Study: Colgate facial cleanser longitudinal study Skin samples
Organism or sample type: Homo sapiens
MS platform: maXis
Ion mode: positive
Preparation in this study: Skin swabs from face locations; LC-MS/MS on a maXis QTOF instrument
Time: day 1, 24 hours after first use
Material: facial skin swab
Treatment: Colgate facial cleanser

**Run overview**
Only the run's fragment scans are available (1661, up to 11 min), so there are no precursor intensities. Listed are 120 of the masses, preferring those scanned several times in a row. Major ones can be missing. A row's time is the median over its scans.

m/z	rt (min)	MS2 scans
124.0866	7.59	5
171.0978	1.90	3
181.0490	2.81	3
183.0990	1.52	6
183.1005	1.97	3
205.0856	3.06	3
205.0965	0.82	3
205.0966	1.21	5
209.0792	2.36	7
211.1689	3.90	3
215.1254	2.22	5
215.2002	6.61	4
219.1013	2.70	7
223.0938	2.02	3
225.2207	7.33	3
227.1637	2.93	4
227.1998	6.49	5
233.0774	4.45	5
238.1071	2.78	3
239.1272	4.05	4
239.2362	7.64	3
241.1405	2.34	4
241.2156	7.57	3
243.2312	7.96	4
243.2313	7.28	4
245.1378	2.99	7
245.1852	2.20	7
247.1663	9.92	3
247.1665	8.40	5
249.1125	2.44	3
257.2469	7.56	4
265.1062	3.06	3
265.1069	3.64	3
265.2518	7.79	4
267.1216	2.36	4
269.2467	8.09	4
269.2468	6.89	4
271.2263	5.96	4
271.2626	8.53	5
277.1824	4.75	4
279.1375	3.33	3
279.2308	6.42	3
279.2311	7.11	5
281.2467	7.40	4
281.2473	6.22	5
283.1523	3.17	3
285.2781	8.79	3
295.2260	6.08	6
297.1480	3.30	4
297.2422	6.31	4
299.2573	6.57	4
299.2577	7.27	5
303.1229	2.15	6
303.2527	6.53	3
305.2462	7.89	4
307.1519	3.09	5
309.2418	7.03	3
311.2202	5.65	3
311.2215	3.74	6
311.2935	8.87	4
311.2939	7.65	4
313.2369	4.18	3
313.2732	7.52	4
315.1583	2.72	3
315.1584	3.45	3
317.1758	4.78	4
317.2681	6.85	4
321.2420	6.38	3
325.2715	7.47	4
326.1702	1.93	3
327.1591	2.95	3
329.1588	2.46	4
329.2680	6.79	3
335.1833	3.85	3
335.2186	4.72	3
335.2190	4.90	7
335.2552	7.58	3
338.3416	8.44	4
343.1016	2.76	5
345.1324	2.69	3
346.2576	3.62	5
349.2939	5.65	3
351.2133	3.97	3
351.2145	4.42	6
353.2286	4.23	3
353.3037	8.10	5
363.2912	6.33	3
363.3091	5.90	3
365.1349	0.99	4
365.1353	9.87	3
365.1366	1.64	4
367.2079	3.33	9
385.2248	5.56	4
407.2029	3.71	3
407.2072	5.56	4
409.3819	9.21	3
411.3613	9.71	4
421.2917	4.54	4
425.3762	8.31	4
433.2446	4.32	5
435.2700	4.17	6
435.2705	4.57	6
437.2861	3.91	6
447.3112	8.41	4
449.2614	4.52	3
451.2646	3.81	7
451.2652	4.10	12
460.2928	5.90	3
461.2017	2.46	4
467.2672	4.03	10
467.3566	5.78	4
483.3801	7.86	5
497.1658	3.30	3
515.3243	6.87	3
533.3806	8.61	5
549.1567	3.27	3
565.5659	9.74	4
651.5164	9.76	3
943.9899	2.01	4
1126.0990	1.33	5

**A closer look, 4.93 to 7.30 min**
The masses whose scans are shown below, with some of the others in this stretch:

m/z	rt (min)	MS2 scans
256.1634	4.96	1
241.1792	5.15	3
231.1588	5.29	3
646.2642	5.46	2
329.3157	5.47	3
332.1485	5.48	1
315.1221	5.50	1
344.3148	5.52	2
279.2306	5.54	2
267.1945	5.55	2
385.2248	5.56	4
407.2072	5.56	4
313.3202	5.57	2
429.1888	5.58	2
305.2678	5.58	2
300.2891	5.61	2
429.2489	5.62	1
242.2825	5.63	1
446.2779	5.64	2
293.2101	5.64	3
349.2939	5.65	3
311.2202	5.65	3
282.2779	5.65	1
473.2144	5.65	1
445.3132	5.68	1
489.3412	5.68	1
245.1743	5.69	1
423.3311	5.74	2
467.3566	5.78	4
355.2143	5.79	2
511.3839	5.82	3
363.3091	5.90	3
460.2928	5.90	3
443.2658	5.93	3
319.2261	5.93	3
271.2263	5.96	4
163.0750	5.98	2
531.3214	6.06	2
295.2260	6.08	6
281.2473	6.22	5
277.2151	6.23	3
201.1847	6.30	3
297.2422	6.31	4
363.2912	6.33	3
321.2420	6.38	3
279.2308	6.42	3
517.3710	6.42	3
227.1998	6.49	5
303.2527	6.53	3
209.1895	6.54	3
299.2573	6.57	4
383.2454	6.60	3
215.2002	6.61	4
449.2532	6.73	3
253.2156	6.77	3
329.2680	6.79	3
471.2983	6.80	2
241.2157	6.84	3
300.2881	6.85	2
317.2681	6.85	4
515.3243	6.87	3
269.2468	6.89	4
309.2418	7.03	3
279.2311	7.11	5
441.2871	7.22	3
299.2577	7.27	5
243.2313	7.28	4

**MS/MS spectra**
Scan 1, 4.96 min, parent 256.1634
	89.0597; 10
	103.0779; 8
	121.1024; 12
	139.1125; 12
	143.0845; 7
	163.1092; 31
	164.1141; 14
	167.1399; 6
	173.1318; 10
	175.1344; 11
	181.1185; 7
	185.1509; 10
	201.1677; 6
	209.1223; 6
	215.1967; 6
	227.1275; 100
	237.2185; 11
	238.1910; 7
Low-mass fragments fit 89.0597 C4H9O2+.

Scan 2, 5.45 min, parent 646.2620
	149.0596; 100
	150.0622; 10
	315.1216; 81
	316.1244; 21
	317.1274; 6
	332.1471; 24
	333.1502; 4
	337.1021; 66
[2M+NH4]+ of C18H18O5; best candidate, uncertain: Diethylene glycol dibenzoate, O=C(OCCOCCOC(=O)c1ccccc1)c1ccccc1. Another ion of the same compound would help confirm this. Estimated probability 0.50.
Peak formulas, by exact mass:
  149.0596: C9H9O2+
  315.1216: C18H19O5+
  332.1471: C18H22NO5+

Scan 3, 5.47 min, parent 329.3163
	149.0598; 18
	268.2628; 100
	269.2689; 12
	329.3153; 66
Likely N,N-dimethyl-3-(tetradecanoylamino)propan-1-amine oxide, CCCCCCCCCCCCCC(=O)NCCC[N+](C)(C)[O-] or a close isomer (C19H40N2O2, [M+H]+). Estimated probability 0.74.
Peak formulas, by exact mass:
  268.2628: C17H34NO+ loss of C2H7NO
  329.3153: precursor

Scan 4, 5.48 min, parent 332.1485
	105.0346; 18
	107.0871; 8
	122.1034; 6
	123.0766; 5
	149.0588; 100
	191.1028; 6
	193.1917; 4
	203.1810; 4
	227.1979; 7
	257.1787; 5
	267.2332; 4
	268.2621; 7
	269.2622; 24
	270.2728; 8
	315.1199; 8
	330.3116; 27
Appears at about the same time as scan 2, and the two masses fit one molecule, C18H18O5, as [2M+NH4]+ there and [M+NH4]+ here. The ion is then C18H22NO5+.
Peak formulas, by exact mass:
  105.0346: C7H5O+
  149.0588: C9H9O2+ loss of C9H13NO3
  315.1199: C18H19O5+ loss of NH3

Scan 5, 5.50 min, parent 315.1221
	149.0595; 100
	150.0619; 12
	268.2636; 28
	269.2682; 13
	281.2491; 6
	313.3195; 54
Appears at about the same time as scan 2, and together they fit one molecule, C18H18O5, as [2M+NH4]+ there and [M+H]+ here. Likely Diethylene glycol dibenzoate, O=C(OCCOCCOC(=O)c1ccccc1)c1ccccc1 (C18H18O5, [M+H]+).

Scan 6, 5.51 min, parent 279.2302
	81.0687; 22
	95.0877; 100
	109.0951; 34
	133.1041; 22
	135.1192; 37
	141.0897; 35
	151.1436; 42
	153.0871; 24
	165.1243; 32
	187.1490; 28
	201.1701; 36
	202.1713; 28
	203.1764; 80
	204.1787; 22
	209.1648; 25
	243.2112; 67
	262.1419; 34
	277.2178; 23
Composition C18H31O2+; not identified further. Some main peaks are unassigned, so the spectrum may be mixed.

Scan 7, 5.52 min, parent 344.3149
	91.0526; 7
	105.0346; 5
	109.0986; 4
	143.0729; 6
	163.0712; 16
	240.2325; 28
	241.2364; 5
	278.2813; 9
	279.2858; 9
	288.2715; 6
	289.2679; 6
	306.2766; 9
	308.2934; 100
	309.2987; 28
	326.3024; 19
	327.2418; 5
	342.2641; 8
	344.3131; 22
C20H42NO3+; most likely C20H41NO3 as [M+H]+. No structure assigned. This scan alone may not settle the call. Estimated probability 0.76.
Peak formulas, by exact mass:
  240.2325: C15H30NO+ loss of C5H12O2
  308.2934: C20H38NO+ loss of 2 H2O
  326.3024: C20H40NO2+ loss of H2O
  344.3131: precursor

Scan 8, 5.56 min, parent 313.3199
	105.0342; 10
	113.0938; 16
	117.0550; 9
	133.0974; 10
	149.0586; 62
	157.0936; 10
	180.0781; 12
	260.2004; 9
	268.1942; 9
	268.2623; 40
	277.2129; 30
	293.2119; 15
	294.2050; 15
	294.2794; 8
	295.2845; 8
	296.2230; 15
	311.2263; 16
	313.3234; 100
Composition C19H41N2O+; not identified further. This scan alone may not settle the call. Some main peaks are unassigned, so the spectrum may be mixed.

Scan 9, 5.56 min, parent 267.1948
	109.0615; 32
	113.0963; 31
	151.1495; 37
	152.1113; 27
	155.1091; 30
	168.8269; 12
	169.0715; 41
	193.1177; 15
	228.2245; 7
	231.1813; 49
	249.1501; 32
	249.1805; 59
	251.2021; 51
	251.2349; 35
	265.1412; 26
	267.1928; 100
Ion formula probably C16H27O3+.

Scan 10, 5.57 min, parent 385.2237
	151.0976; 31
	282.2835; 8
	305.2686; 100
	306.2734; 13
[M+H]+ of C17H36O7S; a weak lead is 2-[2-(2-undecoxyethoxy)ethoxy]ethyl hydrogen sulfate, CCCCCCCCCCCOCCOCCOCCOS(=O)(=O)O or something close to it. This scan alone may not settle the call. Estimated probability 0.53.
Peak formulas, by exact mass:
  151.0976: C6H15O4+
  305.2686: C17H37O4+ loss of SO3

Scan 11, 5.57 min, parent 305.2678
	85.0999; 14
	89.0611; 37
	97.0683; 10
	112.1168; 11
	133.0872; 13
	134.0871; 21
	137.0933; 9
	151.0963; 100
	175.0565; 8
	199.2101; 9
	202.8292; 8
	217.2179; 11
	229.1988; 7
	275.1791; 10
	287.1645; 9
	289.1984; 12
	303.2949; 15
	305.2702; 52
C17H37O4+; most likely C17H36O4 as [M+H]+. No structure assigned.

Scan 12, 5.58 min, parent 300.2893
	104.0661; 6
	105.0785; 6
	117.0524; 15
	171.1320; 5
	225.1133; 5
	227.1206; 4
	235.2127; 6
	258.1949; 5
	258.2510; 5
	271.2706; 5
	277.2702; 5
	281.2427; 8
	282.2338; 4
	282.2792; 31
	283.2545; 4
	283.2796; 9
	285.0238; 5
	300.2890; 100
C18H38NO2+; most likely C18H37NO2 as [M+H]+. No structure assigned.

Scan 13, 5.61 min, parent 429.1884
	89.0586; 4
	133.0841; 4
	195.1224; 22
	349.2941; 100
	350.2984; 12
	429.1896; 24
Appears at about the same time as scan 10, and the two masses fit one molecule, C17H36O7S, as [M+H]+ there and [M+2Na-H]+ here. Without that clue: Ion formula probably C22H30NaO7+. This scan alone may not settle the call. Some main peaks are unassigned, so the spectrum may be mixed.

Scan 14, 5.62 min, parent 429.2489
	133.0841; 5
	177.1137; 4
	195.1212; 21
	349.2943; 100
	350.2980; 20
[M+H]+ of C19H40O8S; a weak lead is CCCCCCCCCCCOCCOCCOCCOCCOS(=O)(=O)O or something close to it. Estimated probability 0.54. Likely class: Organic sulfuric acids and derivatives.
Peak formulas, by exact mass:
  349.2943: C19H41O5+ loss of SO3

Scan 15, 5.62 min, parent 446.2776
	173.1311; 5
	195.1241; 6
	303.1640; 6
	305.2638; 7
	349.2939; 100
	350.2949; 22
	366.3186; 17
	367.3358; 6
Appears at about the same time as scan 14, and the two masses fit one molecule, C19H40O8S, as [M+H]+ there and [M+NH4]+ here. [M+NH4]+ of C19H40O8S; a weak lead is CCCCCCCCCCCOCCOCCOCCOCCOS(=O)(=O)O or something close to it. Estimated probability 0.57.
Peak formulas, by exact mass:
  173.1311: C13H17+
  349.2939: C19H41O5+ loss of H3NO3S

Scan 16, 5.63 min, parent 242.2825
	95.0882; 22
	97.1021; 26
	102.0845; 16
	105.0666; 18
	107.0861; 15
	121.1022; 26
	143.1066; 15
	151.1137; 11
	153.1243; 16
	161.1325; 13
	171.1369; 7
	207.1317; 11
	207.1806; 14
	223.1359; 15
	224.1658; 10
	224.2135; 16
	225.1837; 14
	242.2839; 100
Composition C16H36N+; not identified further. This scan alone may not settle the call.

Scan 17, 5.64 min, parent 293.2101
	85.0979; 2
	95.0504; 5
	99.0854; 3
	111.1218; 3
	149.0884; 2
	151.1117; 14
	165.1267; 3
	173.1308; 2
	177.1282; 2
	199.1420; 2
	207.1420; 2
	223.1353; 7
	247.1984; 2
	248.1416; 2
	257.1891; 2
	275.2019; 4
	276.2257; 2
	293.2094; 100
C18H29O3+; most likely C18H28O3 as [M+H]+. No structure assigned.

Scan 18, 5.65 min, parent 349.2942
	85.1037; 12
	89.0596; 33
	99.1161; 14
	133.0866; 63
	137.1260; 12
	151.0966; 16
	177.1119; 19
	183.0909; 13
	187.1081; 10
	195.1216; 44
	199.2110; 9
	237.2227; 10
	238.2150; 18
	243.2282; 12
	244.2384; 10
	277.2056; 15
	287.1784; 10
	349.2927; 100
C19H41O5+; most likely C19H40O5 as [M+H]+. No structure assigned. Estimated probability 0.89.
Possible structures for C19H40O5 [M+H]+ (probability):
  2-[2-[2-(2-undecoxyethoxy)ethoxy]ethoxy]ethanol, CCCCCCCCCCCOCCOCCOCCOCCO, p=0.29
  2-[2-[2-[2-(4-methyldecoxy)ethoxy]ethoxy]ethoxy]ethanol, CCCCCCC(C)CCCOCCOCCOCCOCCO, p=0.08
  2-[2-[2-[2-(3-methyldecoxy)ethoxy]ethoxy]ethoxy]ethanol, CCCCCCCC(C)CCOCCOCCOCCOCCO, p=0.07
  2-[2-[2-[2-(2-methyldecoxy)ethoxy]ethoxy]ethoxy]ethanol, CCCCCCCCC(C)COCCOCCOCCOCCO, p=0.06
  2-[2-[2-[2-(7-methyldecoxy)ethoxy]ethoxy]ethoxy]ethanol, CCCC(C)CCCCCCOCCOCCOCCOCCO, p=0.05
  not listed, p=0.45
Peak formulas, by exact mass:
  99.1161: C7H15+
  151.0966: C6H15O4+ loss of C13H26O
  195.1216: C8H19O5+ loss of C11H22
  237.2227: C16H29O+
  349.2927: precursor

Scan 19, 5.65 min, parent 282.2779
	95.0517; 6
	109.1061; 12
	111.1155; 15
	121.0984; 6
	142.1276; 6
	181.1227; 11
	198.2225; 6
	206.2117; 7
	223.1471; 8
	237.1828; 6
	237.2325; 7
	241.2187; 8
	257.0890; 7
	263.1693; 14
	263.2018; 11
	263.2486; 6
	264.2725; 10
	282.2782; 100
Ion formula probably C18H36NO+.

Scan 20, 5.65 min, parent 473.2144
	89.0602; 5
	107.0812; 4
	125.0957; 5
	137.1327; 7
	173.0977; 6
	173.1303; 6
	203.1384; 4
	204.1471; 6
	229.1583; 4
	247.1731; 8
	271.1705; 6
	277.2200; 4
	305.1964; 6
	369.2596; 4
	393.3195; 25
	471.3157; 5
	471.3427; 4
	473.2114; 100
Appears at about the same time as scan 14, and together they fit one molecule, C19H40O8S, as [M+H]+ there and [M+2Na-H]+ here. Going by this scan only: Ion formula probably C24H34NaO8+.

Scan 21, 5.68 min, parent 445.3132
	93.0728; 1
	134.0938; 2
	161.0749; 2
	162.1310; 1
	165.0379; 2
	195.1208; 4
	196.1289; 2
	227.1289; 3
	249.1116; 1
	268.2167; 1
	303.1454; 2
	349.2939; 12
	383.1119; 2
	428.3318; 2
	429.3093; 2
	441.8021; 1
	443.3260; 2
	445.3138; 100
Composition C22H46NaO7+; not identified further. Another ion of the same compound would help confirm this.

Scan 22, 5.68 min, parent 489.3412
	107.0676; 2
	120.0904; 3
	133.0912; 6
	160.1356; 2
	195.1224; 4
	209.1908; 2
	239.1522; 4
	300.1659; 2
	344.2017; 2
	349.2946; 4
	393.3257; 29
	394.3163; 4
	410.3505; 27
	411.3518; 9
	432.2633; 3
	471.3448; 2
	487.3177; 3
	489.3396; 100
Ion formula probably C26H49O8+. Another ion of the same compound would help confirm this.

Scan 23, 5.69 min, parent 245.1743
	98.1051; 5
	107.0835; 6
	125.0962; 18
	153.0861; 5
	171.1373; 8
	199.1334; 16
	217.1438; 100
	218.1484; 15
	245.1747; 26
Likely Diethyl azelate, CCOC(=O)CCCCCCCC(=O)OCC (C13H24O4, [M+H]+). Estimated probability 0.81. Likely class: Fatty Acyls.
Possible structures for C13H24O4 [M+H]+ (probability):
  Diethyl azelate, CCOC(=O)CCCCCCCC(=O)OCC, p=0.81
  not listed, p=0.19
Peak formulas, by exact mass:
  125.0962: C8H13O+ loss of C5H12O3
  171.1373: C10H19O2+ loss of C3H6O2
  199.1334: C11H19O3+ loss of C2H6O
  217.1438: C11H21O4+ loss of C2H4
  245.1747: precursor

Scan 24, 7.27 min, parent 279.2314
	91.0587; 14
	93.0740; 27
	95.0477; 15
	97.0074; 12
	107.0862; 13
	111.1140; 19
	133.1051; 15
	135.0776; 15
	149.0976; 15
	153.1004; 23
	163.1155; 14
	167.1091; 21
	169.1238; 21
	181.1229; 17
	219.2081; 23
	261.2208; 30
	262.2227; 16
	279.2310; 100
Tentatively the lipid FA 18:3 (C18H30O2, [M+H]+).

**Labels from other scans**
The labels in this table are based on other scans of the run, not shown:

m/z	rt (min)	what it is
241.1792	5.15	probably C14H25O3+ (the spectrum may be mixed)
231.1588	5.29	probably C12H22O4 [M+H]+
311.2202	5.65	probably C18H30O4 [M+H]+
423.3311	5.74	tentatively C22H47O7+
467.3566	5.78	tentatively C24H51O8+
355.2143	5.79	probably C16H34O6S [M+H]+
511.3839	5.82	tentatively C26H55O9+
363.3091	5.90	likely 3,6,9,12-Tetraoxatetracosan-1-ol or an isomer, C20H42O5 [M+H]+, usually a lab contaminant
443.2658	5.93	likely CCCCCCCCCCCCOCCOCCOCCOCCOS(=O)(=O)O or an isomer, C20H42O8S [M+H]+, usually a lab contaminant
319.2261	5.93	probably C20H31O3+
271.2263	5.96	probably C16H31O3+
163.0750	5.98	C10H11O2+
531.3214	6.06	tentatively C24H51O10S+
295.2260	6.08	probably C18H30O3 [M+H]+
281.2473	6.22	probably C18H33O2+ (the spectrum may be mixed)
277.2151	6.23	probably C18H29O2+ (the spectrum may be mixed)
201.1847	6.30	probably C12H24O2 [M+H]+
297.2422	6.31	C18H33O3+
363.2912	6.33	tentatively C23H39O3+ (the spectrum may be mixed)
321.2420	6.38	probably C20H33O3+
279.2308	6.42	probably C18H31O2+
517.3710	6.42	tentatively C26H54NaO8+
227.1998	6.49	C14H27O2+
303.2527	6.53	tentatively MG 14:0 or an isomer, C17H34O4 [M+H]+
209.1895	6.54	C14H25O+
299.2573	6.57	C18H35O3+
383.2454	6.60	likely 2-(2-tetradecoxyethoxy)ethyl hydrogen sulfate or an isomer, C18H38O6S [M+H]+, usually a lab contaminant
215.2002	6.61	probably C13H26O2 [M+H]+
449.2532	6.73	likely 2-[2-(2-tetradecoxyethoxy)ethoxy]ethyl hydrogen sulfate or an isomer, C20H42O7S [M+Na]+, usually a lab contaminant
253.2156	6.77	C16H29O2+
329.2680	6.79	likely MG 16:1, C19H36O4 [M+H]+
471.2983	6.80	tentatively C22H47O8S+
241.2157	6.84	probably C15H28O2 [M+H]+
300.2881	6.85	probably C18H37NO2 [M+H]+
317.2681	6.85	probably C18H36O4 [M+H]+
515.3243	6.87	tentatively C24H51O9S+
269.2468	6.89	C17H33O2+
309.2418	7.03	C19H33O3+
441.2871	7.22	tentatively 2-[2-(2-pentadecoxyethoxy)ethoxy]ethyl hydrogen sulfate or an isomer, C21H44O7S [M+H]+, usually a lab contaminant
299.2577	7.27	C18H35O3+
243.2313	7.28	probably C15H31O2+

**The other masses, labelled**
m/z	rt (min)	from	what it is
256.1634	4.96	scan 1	unassigned
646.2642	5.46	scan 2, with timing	probably [2M+NH4]+ of the molecule that gives 315.1221 (likely Diethylene glycol dibenzoate), usually a lab contaminant
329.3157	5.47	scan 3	likely N,N-dimethyl-3-(tetradecanoylamino)propan-1-amine oxide or an isomer, C19H40N2O2 [M+H]+, usually a lab contaminant
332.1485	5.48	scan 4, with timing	probably [M+NH4]+ of the molecule that gives 315.1221 (likely Diethylene glycol dibenzoate), usually a lab contaminant
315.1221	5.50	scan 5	likely Diethylene glycol dibenzoate, C18H18O5 [M+H]+, usually a lab contaminant
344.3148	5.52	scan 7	probably C20H41NO3 [M+H]+
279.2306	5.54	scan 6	probably C18H31O2+ (the spectrum may be mixed)
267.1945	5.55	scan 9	tentatively C16H27O3+
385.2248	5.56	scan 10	tentatively 2-[2-(2-undecoxyethoxy)ethoxy]ethyl hydrogen sulfate or an isomer, C17H36O7S [M+H]+, usually a lab contaminant
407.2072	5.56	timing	probably [M+Na]+ of the molecule that gives 385.2248 (C17H36O7S), usually a lab contaminant
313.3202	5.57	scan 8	probably C19H41N2O+ (the spectrum may be mixed)
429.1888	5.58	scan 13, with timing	tentatively C22H30NaO7+ (the spectrum may be mixed), though it may just be [M+2Na-H]+ of the molecule that gives 385.2248 (C17H36O7S), usually a lab contaminant
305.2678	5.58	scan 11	probably C17H36O4 [M+H]+
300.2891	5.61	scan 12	probably C18H37NO2 [M+H]+
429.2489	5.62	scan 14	tentatively CCCCCCCCCCCOCCOCCOCCOCCOS(=O)(=O)O or an isomer, C19H40O8S [M+H]+, usually a lab contaminant
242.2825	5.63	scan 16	probably C16H36N+
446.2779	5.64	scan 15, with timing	probably [M+NH4]+ of the molecule that gives 429.2489 (tentatively CCCCCCCCCCCOCCOCCOCCOCCOS(=O)(=O)O or an isomer), usually a lab contaminant
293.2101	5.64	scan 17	probably C18H28O3 [M+H]+
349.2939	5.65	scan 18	probably C19H40O5 [M+H]+
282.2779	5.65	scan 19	tentatively C18H36NO+
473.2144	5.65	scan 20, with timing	tentatively C24H34NaO8+, though it may just be [M+2Na-H]+ of the molecule that gives 429.2489 (tentatively CCCCCCCCCCCOCCOCCOCCOCCOS(=O)(=O)O or an isomer), usually a lab contaminant
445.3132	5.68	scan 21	probably C22H46NaO7+
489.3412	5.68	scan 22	tentatively C26H49O8+
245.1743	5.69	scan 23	likely Diethyl azelate, C13H24O4 [M+H]+, usually a lab contaminant
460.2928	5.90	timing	probably [M+NH4]+ of the molecule that gives 443.2658 (likely CCCCCCCCCCCCOCCOCCOCCOCCOS(=O)(=O)O or an isomer), usually a lab contaminant
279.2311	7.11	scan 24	tentatively FA 18:3, C18H30O2 [M+H]+

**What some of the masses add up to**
- At 5.50 min, 3 masses probably come from one molecule, likely Diethylene glycol dibenzoate (C18H18O5), usually a lab contaminant: 315.1221 [M+H]+, 332.1485 [M+NH4]+ and 646.2642 [2M+NH4]+.
- At 5.56 min, 2 masses probably come from one molecule, tentatively 2-[2-(2-undecoxyethoxy)ethoxy]ethyl hydrogen sulfate or an isomer (C17H36O7S), usually a lab contaminant: 385.2248 [M+H]+ and 407.2072 [M+Na]+.
- At 5.62 min, 2 masses probably come from one molecule, tentatively CCCCCCCCCCCOCCOCCOCCOCCOS(=O)(=O)O or an isomer (C19H40O8S), usually a lab contaminant: 429.2489 [M+H]+ and 446.2779 [M+NH4]+.
- At 5.93 min, 2 masses probably come from one molecule, likely CCCCCCCCCCCCOCCOCCOCCOCCOS(=O)(=O)O or an isomer (C20H42O8S), usually a lab contaminant: 443.2658 [M+H]+ and 460.2928 [M+NH4]+.